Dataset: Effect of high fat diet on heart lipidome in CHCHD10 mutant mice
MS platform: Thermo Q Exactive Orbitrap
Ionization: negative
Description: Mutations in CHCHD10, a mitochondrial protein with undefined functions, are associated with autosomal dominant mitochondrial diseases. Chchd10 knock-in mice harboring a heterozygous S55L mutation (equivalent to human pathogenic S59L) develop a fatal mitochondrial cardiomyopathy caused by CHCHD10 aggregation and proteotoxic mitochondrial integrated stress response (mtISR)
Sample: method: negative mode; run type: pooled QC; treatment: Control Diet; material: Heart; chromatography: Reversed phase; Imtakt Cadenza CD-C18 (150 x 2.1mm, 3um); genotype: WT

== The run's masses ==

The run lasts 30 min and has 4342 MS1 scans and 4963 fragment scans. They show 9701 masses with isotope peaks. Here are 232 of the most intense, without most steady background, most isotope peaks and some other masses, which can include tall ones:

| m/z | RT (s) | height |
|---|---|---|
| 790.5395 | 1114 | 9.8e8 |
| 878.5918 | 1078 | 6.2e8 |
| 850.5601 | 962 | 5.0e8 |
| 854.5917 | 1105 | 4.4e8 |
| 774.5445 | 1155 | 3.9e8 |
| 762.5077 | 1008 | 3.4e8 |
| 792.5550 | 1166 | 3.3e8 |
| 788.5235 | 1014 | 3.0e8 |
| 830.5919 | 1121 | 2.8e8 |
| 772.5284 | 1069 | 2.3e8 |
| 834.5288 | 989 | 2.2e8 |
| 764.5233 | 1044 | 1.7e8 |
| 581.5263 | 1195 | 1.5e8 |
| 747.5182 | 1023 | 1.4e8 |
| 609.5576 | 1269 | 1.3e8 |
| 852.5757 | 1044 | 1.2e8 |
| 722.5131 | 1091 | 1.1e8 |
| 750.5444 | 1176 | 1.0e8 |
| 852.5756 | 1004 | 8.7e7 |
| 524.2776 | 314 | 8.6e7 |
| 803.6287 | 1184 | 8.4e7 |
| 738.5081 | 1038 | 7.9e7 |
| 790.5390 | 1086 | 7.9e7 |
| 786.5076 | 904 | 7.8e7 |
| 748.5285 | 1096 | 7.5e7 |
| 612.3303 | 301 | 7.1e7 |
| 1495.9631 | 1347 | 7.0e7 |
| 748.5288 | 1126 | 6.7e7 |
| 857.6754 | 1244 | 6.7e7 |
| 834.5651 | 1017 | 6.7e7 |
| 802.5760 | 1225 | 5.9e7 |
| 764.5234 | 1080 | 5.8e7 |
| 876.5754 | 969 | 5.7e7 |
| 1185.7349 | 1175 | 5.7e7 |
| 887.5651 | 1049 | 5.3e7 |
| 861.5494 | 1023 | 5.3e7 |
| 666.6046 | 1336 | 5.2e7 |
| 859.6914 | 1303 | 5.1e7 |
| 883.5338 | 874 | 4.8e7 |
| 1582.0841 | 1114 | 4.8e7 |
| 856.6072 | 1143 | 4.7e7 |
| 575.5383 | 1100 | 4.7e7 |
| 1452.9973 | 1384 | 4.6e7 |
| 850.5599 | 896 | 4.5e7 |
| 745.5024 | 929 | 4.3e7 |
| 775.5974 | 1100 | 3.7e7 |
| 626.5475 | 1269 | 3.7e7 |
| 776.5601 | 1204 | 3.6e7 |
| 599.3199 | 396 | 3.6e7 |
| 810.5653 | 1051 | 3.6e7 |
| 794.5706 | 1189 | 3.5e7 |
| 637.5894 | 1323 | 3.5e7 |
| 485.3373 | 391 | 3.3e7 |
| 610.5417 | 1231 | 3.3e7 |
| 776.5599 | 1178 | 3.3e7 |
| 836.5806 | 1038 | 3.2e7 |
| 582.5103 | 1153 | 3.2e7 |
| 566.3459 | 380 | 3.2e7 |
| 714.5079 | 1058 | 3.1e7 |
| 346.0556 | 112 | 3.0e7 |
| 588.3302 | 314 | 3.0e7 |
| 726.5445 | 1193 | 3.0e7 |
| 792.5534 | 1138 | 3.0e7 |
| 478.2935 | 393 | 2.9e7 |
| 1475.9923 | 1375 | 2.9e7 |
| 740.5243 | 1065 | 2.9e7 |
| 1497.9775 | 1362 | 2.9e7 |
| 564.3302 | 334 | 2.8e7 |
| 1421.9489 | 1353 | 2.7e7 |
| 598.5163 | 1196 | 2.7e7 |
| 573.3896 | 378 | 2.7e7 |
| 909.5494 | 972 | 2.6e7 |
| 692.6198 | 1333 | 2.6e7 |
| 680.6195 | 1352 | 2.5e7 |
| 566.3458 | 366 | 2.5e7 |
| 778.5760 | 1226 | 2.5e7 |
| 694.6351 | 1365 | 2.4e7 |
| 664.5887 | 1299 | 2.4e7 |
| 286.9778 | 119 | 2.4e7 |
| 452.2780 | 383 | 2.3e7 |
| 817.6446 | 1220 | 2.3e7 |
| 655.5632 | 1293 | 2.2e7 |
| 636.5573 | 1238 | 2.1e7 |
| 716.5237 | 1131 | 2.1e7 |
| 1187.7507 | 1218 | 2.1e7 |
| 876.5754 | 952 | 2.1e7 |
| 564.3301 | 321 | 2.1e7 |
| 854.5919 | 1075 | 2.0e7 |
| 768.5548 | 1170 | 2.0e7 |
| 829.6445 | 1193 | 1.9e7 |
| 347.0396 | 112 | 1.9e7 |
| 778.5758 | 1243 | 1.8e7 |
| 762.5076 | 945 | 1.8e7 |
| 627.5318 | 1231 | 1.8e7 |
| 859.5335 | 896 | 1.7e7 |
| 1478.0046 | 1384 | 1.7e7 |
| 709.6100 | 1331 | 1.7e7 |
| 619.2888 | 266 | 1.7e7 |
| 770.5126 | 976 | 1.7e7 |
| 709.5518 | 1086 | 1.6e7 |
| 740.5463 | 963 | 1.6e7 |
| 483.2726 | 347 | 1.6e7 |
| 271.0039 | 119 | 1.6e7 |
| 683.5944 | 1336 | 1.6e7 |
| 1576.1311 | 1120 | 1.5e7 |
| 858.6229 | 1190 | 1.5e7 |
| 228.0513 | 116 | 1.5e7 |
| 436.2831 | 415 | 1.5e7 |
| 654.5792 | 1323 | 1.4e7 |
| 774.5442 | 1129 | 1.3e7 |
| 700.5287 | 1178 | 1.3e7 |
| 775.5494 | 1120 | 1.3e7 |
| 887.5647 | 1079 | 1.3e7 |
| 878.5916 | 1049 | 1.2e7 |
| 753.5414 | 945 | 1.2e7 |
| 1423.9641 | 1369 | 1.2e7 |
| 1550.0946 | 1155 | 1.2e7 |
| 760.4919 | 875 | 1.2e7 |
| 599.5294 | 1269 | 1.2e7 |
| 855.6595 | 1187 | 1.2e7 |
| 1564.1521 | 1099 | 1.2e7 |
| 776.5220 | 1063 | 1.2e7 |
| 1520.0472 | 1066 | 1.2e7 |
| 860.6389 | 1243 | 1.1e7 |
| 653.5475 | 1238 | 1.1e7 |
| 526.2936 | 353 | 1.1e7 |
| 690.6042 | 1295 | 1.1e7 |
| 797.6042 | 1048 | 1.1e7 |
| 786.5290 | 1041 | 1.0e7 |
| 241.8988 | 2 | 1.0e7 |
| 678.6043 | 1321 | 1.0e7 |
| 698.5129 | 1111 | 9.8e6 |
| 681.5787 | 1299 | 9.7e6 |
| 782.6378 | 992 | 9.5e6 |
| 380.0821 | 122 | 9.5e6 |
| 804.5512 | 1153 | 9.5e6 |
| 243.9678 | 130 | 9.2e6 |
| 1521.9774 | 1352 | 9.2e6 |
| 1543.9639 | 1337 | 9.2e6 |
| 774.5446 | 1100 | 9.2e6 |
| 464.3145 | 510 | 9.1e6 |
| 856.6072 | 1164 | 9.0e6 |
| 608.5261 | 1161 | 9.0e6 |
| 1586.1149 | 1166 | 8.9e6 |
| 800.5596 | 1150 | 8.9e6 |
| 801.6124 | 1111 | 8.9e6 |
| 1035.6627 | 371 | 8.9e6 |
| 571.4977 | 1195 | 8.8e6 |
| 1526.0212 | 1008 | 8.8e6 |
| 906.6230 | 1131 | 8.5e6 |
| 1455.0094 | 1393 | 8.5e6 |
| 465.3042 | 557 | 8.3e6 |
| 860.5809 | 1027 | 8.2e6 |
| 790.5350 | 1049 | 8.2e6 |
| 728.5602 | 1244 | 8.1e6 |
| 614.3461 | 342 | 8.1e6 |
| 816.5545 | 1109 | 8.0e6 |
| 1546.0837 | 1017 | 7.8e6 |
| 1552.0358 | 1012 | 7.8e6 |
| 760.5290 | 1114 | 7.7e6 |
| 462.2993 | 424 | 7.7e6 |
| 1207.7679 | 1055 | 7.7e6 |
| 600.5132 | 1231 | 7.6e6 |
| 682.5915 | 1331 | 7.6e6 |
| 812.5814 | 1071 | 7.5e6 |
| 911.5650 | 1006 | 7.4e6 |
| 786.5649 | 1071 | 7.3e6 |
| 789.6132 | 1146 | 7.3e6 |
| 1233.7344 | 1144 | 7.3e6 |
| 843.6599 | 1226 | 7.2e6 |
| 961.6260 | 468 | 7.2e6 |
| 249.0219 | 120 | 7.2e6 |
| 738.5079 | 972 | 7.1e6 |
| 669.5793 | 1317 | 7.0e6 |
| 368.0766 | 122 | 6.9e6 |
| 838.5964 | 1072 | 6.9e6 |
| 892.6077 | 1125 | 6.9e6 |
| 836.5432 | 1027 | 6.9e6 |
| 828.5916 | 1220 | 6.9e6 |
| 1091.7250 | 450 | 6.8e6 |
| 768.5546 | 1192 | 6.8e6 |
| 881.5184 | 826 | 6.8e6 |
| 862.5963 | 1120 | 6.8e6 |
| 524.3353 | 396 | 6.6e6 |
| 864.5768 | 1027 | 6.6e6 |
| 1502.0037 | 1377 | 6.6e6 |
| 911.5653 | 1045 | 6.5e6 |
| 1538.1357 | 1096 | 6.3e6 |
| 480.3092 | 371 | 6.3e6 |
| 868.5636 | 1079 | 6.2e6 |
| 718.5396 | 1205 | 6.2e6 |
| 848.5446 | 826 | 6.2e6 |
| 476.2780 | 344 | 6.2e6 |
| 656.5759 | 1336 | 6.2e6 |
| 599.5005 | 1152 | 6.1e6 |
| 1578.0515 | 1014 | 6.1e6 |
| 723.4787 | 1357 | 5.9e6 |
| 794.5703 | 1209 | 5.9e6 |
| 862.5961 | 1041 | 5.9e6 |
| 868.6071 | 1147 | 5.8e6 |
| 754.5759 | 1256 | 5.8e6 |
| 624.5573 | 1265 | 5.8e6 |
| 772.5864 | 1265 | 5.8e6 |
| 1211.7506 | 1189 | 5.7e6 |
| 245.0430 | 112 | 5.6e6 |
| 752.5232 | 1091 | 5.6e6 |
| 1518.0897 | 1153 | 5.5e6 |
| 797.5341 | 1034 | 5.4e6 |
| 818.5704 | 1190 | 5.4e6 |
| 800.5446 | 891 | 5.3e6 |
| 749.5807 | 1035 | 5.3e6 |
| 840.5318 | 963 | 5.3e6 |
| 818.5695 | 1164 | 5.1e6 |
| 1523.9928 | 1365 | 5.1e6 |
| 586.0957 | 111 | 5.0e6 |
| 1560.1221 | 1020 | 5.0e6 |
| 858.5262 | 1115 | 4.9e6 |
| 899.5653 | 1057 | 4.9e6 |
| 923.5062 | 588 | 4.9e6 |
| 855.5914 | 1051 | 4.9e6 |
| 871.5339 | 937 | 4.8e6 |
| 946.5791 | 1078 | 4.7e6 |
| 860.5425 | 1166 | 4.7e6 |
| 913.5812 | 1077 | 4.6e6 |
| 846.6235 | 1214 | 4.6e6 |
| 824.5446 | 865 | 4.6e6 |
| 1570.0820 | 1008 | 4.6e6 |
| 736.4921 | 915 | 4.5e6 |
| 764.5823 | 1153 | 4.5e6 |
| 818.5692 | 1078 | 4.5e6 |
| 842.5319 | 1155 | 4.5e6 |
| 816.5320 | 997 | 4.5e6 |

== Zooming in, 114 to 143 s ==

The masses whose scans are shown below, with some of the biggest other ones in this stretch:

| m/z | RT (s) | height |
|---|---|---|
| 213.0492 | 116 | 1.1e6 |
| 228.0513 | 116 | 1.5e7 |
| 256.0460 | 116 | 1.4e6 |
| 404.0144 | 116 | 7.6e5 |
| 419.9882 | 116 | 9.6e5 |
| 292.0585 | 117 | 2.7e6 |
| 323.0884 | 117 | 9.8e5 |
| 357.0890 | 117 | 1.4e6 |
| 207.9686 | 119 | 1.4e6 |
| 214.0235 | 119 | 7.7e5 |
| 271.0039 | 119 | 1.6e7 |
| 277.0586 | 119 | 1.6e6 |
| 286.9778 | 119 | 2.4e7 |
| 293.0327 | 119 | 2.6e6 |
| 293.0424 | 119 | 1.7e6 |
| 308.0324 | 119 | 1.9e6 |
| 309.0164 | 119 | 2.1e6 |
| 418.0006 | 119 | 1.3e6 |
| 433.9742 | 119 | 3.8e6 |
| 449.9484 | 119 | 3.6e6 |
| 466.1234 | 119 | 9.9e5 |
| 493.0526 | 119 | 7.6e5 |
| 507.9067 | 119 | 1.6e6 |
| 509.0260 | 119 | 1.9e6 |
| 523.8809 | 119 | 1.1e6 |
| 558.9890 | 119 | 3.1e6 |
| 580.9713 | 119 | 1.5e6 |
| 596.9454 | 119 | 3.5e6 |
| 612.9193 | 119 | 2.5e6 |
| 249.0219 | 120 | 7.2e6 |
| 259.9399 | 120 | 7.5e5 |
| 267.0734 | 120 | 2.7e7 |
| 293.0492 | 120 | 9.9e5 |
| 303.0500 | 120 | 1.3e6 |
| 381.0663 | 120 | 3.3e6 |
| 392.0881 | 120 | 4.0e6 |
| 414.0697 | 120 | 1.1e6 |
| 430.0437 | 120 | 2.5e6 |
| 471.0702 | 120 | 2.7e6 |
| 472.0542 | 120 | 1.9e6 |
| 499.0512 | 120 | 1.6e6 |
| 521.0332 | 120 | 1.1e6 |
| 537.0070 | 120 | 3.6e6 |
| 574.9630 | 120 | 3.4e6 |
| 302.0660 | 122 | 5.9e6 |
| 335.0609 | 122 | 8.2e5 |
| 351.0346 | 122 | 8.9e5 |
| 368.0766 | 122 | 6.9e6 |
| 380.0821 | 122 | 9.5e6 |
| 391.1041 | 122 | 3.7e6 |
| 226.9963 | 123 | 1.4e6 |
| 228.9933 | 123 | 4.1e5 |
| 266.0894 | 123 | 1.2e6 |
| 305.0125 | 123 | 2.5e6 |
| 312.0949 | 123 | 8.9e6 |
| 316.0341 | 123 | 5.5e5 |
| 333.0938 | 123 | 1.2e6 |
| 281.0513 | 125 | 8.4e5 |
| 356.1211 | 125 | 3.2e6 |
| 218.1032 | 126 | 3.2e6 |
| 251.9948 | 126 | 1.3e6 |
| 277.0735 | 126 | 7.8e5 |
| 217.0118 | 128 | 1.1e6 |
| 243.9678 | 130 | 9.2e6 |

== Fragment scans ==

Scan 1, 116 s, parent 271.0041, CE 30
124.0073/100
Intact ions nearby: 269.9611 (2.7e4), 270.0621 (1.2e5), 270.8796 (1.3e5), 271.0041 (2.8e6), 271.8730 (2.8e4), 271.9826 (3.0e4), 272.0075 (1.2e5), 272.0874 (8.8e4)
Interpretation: Tentative composition C4H12N2NaO6S2-. Another ion of the same compound would help confirm this.
Peaks: m/z 124.0073 C2H6NO3S-

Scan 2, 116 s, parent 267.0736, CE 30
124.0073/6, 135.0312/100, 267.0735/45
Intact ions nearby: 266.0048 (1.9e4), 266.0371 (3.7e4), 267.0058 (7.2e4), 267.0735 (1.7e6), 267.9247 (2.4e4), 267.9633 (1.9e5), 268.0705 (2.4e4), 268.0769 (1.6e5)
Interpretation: C10H11N4O5-; most likely C10H12N4O5 as [M-H]-. No structure assigned.
Peaks: m/z 267.0735 C10H11N4O5- precursor | m/z 135.0312 C5H3N4O-
Candidates for C10H12N4O5 [M-H]-, with the chance of each: Inosine, O=c1nc[nH]c2c1ncn2C1OC(CO)C(O)C1O, p=0.11 | Allopurinol riboside, OCC1OC(n2ncc3c(O)ncnc32)C(O)C1O, p=0.04 | not listed, p=0.85

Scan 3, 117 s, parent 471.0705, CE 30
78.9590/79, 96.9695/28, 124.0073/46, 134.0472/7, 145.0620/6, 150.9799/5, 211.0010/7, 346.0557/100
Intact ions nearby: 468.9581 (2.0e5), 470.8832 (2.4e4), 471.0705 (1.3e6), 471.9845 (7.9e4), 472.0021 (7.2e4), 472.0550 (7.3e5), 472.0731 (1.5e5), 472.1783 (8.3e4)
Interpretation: No formula scored well. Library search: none.

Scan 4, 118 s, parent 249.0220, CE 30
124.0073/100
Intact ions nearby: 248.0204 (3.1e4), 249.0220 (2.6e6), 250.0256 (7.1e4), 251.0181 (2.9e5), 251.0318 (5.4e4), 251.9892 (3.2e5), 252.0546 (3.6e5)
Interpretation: Tentative composition C4H13N2O6S2-.
Peaks: m/z 124.0073 C2H6NO3S-

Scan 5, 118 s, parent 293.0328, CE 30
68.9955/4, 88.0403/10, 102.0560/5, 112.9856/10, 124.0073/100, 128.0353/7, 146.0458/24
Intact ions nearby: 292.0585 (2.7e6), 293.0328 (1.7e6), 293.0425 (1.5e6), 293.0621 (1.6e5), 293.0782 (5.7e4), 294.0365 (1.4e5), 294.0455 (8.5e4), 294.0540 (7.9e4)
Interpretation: No formula scored well. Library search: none. The spectrum may be mixed.

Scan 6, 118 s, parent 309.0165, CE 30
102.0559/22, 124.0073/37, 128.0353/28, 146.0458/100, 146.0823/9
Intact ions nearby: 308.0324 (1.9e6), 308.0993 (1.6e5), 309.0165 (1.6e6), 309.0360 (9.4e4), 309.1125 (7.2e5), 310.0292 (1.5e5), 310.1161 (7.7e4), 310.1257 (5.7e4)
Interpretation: No formula scored well. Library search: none.

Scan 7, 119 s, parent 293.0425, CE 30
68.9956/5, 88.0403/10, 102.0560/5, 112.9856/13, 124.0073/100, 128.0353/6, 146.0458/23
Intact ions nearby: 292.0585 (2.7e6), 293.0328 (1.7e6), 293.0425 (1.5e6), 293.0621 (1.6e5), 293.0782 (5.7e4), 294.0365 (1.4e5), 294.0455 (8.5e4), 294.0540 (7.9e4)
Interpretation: No formula scored well. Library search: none. The spectrum may be mixed.

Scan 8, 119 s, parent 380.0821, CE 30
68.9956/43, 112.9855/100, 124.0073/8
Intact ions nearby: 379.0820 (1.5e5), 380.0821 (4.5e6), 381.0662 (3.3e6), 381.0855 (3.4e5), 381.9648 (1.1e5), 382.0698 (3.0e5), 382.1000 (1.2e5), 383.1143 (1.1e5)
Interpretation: The ion is C12H15N5NaO8-. Another ion of the same compound would help confirm this.
Peaks: m/z 112.9855 C2H2NaO4- | m/z 68.9956 CH2NaO2-

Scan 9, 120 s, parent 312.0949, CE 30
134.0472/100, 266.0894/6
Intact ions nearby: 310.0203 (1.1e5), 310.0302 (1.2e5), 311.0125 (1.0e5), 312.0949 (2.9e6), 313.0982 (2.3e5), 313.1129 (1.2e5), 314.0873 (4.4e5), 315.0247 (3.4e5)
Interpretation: The ion is C11H14N5O6-.
Peaks: m/z 266.0894 C10H12N5O4- (CH2O2 lost) | m/z 134.0472 C5H4N5-

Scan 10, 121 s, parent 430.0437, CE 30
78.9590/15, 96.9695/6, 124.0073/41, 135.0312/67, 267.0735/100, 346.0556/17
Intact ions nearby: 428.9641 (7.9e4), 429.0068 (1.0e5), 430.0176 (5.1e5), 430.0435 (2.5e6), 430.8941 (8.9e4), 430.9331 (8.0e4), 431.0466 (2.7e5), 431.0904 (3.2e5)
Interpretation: No formula scored well. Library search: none.

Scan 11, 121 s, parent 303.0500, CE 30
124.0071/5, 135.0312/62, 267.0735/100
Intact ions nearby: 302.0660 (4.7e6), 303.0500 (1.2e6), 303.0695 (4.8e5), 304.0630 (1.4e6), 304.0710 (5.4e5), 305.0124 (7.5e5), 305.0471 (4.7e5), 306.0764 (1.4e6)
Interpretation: Elutes with scan 2, and together they fit one molecule, C10H12N4O5, as [M-H]- there and [M+Cl]- here. Likely Inosine, O=c1nc[nH]c2c1ncn2C1OC(CO)C(O)C1O (C10H12N4O5, [M+Cl]-). Likely class: Purine nucleosides.
Peaks: m/z 267.0735 C10H11N4O5- (HCl lost) | m/z 135.0312 C5H3N4O- from *n1cnc2c(=O)nc[nH]c21
Candidates for C10H12N4O5 [M+Cl]-, with the chance of each: Inosine, O=c1nc[nH]c2c1ncn2C1OC(CO)C(O)C1O, p=0.73 | Allopurinol riboside, OCC1OC(n2ncc3c(O)ncnc32)C(O)C1O, p=0.12 | not listed, p=0.15

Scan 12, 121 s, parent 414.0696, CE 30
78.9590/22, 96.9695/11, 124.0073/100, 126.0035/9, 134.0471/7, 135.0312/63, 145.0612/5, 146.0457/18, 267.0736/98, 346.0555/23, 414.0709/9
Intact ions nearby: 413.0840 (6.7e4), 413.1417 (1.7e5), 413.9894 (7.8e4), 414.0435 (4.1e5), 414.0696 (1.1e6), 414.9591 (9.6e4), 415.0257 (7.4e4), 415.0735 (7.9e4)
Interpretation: No formula scored well. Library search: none.

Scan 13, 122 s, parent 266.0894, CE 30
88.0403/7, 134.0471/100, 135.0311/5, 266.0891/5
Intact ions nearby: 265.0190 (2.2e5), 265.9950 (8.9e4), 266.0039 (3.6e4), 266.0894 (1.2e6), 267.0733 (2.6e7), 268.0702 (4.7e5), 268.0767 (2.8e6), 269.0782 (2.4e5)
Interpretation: Appears at about the same time as scan 9, and the two masses fit one molecule, C10H13N5O4, as [M+HCOO]- there and [M-H]- here. [M-H]- of C10H13N5O4; a weak lead is Adenosine, Nc1ncnc2c1ncn2C1OC(CO)C(O)C1O or something close to it. Likely class: Purine nucleosides.
Peaks: m/z 266.0891 C10H12N5O4- precursor | m/z 135.0311 C5H3N4O- | m/z 134.0471 C5H4N5- | m/z 88.0403 C3H6NO2-
Candidates for C10H13N5O4 [M-H]-, with the chance of each: Adenosine, Nc1ncnc2c1ncn2C1OC(CO)C(O)C1O, p=0.23 | 4-(6-aminopurin-9-yl)-2-(hydroxymethyl)oxolane-3,4-diol, Nc1ncnc2c1ncn2C1(O)COC(CO)C1O, p=0.06 | 2-(6-aminopurin-9-yl)-5-(hydroxymethyl)oxolane-2,4-diol, Nc1ncnc2c1ncn2C1(O)CC(O)C(CO)O1, p=0.03 | not listed, p=0.68

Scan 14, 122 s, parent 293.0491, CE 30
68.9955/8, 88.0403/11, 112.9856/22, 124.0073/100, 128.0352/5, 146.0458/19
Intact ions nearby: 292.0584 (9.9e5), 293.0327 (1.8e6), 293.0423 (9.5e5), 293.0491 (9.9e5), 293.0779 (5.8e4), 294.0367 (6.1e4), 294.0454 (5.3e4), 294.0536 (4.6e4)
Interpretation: No formula scored well. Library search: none. The spectrum may be mixed.

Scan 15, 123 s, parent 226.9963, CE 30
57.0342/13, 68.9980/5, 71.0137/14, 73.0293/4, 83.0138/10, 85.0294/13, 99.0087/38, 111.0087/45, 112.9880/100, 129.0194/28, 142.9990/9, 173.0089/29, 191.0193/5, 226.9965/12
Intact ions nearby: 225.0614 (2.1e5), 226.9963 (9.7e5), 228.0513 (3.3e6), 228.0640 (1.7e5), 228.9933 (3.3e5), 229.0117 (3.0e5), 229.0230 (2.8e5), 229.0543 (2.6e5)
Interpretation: C6H8ClO7-; most likely C6H9ClO7 as [M-H]-. No structure assigned.
Peaks: m/z 226.9965 C6H8ClO7- precursor | m/z 191.0193 C6H7O7- (HCl lost) | m/z 173.0089 C6H5O6- | m/z 142.9990 C5H3O5- | m/z 129.0194 C5H5O4- (CH3ClO3 lost) | m/z 112.9880 C4HO4- | m/z 111.0087 C5H3O3- | m/z 99.0087 C4H3O3- | m/z 85.0294 C4H5O2- | m/z 83.0138 C4H3O2- | m/z 73.0293 C3H5O2- | m/z 71.0137 C3H3O2- | m/z 68.9980 C3HO2- | m/z 57.0342 C3H5O-
Candidates, with the chance of each: O=C1OC(C(O)CO)C2(O)OC12O as [M+Cl]-, p=0.08 | 5-[(1S)-1,2-dihydroxyethyl]-4-hydroperoxyoxolane-2,3-dione, O=C1OC(C(O)CO)C(OO)C1=O as [M+Cl]-, p=0.07 | 5-[(1S)-1,2-dihydroxyethyl]-3,3-dihydroxyoxolane-2,4-dione, O=C1OC(C(O)CO)C(=O)C1(O)O as [M+Cl]-, p=0.06 | O=C(O)C(O)C(O)C(Cl)C(O)C(=O)O as [M-H]- (in silico), p=0.04 | not listed, p=0.75

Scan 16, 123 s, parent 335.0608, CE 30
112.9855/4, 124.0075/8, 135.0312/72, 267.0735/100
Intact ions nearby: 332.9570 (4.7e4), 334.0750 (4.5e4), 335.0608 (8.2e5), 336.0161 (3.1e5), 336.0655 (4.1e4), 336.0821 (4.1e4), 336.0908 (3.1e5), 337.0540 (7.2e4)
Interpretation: Appears at about the same time as scan 11, and together they fit one molecule, C10H12N4O5, as [M+Cl]- there and [M-H+HCOONa]- here. So this ion is probably C11H12N4NaO7-.
Peaks: m/z 267.0735 C10H11N4O5- (CHNaO2 lost) | m/z 135.0312 C5H3N4O- | m/z 112.9855 C2H2NaO4-

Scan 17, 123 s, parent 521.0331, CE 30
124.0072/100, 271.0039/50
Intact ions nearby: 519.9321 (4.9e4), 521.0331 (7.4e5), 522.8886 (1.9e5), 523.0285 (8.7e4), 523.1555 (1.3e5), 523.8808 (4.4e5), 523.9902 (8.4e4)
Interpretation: Formula candidates: C21H17N2O10S2- 0.19. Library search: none.

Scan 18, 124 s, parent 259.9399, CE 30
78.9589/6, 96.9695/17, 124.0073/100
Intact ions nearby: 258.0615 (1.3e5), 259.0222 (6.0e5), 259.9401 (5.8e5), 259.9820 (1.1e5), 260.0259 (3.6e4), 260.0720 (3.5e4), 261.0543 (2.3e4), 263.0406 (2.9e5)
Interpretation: Formula candidates: C4H5Cl2N3O4P- 0.14. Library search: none.

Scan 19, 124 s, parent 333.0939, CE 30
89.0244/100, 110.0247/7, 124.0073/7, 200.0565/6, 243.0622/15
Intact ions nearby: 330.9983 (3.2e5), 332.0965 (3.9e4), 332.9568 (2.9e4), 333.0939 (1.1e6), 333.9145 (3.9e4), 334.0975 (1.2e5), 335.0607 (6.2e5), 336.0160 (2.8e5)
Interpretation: Tentative composition C12H17N2O9-.
Peaks: m/z 243.0622 C9H11N2O6- (C3H6O3 lost) | m/z 200.0565 C8H10NO5- | m/z 110.0247 C5H4NO2- | m/z 89.0244 C3H5O3-

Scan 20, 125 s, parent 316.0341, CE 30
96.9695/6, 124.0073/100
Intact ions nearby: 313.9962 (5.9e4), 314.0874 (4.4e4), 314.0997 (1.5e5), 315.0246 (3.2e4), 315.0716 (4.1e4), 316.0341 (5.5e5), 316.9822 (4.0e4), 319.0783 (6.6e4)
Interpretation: Formula candidates: C10H11N3O7P- 0.36; C8H14NO10S- 0.21. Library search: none.

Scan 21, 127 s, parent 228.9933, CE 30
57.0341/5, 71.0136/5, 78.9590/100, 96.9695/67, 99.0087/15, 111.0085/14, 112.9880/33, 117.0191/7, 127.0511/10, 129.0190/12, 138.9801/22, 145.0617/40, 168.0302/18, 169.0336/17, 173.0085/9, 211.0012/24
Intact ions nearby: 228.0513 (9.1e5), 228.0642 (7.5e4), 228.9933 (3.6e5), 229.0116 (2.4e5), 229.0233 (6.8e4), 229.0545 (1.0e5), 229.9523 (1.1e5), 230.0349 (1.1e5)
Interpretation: Tentative composition C6H8ClO7-. The selected precursor is its M+2 isotope peak. The spectrum may be mixed.

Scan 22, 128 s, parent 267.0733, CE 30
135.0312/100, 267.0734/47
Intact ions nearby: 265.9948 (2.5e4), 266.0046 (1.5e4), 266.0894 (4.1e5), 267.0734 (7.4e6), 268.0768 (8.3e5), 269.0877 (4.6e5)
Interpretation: Appears at about the same time as scan 11, and the two masses fit one molecule, C10H12N4O5, as [M+Cl]- there and [M-H]- here. So this ion is probably C10H11N4O5-.
Peaks: m/z 267.0734 C10H11N4O5- precursor | m/z 135.0312 C5H3N4O-
Candidates for C10H12N4O5 [M-H]-, with the chance of each: Inosine, O=c1nc[nH]c2c1ncn2C1OC(CO)C(O)C1O, p=0.10 | Allopurinol riboside, OCC1OC(n2ncc3c(O)ncnc32)C(O)C1O, p=0.04 | not listed, p=0.86

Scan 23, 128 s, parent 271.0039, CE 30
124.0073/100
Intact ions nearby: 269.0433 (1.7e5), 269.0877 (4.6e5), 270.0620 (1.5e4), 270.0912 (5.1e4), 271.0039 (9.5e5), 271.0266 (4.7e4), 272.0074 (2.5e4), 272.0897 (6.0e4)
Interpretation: Tentative composition C4H12N2NaO6S2-. Another ion of the same compound would help confirm this.
Peaks: m/z 124.0073 C2H6NO3S-

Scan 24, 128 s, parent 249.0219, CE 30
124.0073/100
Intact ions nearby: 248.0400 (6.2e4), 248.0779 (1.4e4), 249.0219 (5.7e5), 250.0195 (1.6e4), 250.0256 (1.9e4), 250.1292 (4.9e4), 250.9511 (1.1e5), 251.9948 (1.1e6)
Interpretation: Tentative composition C4H13N2O6S2-. A better scan would help confirm this.
Peaks: m/z 124.0073 C2H6NO3S-

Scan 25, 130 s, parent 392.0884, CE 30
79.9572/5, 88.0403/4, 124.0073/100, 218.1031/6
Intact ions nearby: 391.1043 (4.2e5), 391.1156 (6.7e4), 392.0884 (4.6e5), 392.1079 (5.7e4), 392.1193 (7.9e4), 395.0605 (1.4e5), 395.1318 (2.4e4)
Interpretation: Formula candidates: C18H16F2N3O3S- 0.09. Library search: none.

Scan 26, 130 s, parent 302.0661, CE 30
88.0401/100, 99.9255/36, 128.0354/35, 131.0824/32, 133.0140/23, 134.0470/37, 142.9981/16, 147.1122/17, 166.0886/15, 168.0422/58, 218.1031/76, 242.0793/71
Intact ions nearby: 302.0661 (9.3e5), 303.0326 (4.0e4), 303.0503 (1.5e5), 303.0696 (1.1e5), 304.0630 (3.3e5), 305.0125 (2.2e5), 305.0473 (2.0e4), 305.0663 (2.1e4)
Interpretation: Appears at about the same time as scan 13, and the two masses fit one molecule, C10H13N5O4, as [M-H]- there and [M+Cl]- here. [M+Cl]- of C10H13N5O4; probably Adenosine, Nc1ncnc2c1ncn2C1OC(CO)C(O)C1O or a near isomer. Another ion of the same compound would help confirm this.
Peaks: m/z 168.0422 C6H6N3O3- | m/z 134.0470 C5H4N5- | m/z 131.0824 C5H11N2O2- | m/z 128.0354 C5H6NO3- | m/z 88.0401 C3H6NO2-

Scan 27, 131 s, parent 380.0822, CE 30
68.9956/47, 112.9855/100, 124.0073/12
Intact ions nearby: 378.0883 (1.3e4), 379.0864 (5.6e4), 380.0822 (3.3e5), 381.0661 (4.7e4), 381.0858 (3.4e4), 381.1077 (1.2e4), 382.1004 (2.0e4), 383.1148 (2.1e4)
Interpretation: Elutes with scan 26, and the two masses fit one molecule, C10H13N5O4, as [M+Cl]- there and [M+CF3COO]- here. Without that clue: The ion is C12H15N5NaO8-. Another ion of the same compound would help confirm this.
Peaks: m/z 112.9855 C2H2NaO4- | m/z 68.9956 CH2NaO2-

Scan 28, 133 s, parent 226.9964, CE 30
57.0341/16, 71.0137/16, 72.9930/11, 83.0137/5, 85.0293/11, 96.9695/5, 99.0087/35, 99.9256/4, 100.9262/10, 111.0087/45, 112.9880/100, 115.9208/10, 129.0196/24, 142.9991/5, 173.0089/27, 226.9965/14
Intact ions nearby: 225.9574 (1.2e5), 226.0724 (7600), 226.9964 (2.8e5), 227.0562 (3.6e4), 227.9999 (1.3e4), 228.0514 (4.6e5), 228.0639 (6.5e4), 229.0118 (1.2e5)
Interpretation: C6H8ClO7-; most likely C6H9ClO7 as [M-H]-. No structure assigned.
Peaks: m/z 226.9965 C6H8ClO7- precursor | m/z 173.0089 C6H5O6- | m/z 142.9991 C5H3O5- | m/z 129.0196 C5H5O4- (CH3ClO3 lost) | m/z 112.9880 C4HO4- | m/z 111.0087 C5H3O3- | m/z 99.0087 C4H3O3- | m/z 96.9695 CH2ClO3- | m/z 85.0293 C4H5O2- | m/z 83.0137 C4H3O2- | m/z 72.9930 C2HO3- | m/z 71.0137 C3H3O2- | m/z 57.0341 C3H5O-
Candidates, with the chance of each: O=C1OC(C(O)CO)C2(O)OC12O as [M+Cl]-, p=0.08 | 5-[(1S)-1,2-dihydroxyethyl]-4-hydroperoxyoxolane-2,3-dione, O=C1OC(C(O)CO)C(OO)C1=O as [M+Cl]-, p=0.07 | 5-[(1S)-1,2-dihydroxyethyl]-3,3-dihydroxyoxolane-2,4-dione, O=C1OC(C(O)CO)C(=O)C1(O)O as [M+Cl]-, p=0.06 | O=C(O)C(O)C(O)C(Cl)C(O)C(=O)O as [M-H]- (in silico), p=0.04 | not listed, p=0.75

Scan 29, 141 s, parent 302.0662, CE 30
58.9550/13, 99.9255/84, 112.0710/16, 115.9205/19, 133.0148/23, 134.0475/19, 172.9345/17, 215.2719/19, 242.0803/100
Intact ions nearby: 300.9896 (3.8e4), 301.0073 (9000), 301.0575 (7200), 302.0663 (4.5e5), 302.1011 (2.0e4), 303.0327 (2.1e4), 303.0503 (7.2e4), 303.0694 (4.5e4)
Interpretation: This mass peaks at the same time as that of scan 13, and the two masses fit one molecule, C10H13N5O4, as [M-H]- there and [M+Cl]- here. The ion is then C10H13ClN5O4-.

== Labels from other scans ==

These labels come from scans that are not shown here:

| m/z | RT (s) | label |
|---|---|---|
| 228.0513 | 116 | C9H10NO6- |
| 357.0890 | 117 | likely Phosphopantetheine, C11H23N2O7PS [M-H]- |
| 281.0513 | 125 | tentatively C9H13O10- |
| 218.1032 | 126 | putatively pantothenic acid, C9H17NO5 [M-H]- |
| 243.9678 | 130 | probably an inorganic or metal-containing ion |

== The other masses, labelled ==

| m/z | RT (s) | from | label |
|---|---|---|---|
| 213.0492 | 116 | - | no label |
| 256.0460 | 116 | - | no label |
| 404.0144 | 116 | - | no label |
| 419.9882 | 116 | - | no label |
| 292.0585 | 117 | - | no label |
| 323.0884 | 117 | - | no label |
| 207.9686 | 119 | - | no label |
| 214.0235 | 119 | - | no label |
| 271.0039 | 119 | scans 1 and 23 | tentatively C4H12N2NaO6S2- |
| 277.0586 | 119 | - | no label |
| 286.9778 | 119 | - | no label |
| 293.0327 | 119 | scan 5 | no label |
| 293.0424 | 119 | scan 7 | no label |
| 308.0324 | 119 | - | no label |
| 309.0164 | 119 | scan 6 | no label |
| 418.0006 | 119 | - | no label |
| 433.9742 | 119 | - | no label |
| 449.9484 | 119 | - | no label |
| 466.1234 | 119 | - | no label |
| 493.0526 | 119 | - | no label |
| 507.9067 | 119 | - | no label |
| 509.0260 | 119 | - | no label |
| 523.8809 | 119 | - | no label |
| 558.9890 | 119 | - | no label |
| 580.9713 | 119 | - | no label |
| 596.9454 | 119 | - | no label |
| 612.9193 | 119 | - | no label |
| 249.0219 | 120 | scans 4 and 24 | tentatively C4H13N2O6S2- |
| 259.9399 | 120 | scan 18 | no label |
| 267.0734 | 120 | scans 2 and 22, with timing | probably [M-H]- of the molecule that gives 303.0500 (likely Inosine) |
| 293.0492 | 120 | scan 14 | no label |
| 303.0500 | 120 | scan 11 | likely Inosine, C10H12N4O5 [M+Cl]- |
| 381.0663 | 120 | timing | probably [M+CF3COO]- of the molecule that gives 303.0500 (likely Inosine) |
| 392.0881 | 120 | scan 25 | no label |
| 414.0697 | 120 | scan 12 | no label |
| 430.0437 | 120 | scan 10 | no label |
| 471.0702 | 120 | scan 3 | no label |
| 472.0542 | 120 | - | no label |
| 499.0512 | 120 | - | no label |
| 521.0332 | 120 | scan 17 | no label |
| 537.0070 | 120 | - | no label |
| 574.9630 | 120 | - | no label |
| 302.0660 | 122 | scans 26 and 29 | likely Adenosine or an isomer, C10H13N5O4 [M+Cl]- |
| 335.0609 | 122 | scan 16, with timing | probably [M-H+HCOONa]- of the molecule that gives 303.0500 (likely Inosine) |
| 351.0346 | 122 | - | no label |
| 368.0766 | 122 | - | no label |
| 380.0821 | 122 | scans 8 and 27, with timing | probably C12H15N5NaO8-, though it may just be [M+CF3COO]- of the molecule that gives 302.0660 (likely Adenosine or an isomer) |
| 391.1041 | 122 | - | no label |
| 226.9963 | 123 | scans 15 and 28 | probably C6H9ClO7 [M-H]- |
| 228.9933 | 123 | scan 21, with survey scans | probably an isotope peak of 226.9963 |
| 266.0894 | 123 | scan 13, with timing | probably [M-H]- of the molecule that gives 302.0660 (likely Adenosine or an isomer) |
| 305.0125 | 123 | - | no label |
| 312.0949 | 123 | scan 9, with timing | probably [M+HCOO]- of the molecule that gives 302.0660 (likely Adenosine or an isomer) |
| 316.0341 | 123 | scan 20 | no label |
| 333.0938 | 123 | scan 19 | tentatively C12H17N2O9- |
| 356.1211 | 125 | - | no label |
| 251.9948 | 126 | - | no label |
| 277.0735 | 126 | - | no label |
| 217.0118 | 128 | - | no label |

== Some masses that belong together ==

- At 120 s, 4 masses probably come from one molecule, likely Inosine (C10H12N4O5): 303.0500 [M+Cl]-, 267.0734 [M-H]-, 335.0609 [M-H+HCOONa]- and 381.0663 [M+CF3COO]-.
- At 122 s, 3 masses probably come from one molecule, likely Adenosine or an isomer (C10H13N5O4): 302.0660 [M+Cl]-, 266.0894 [M-H]- and 312.0949 [M+HCOO]-.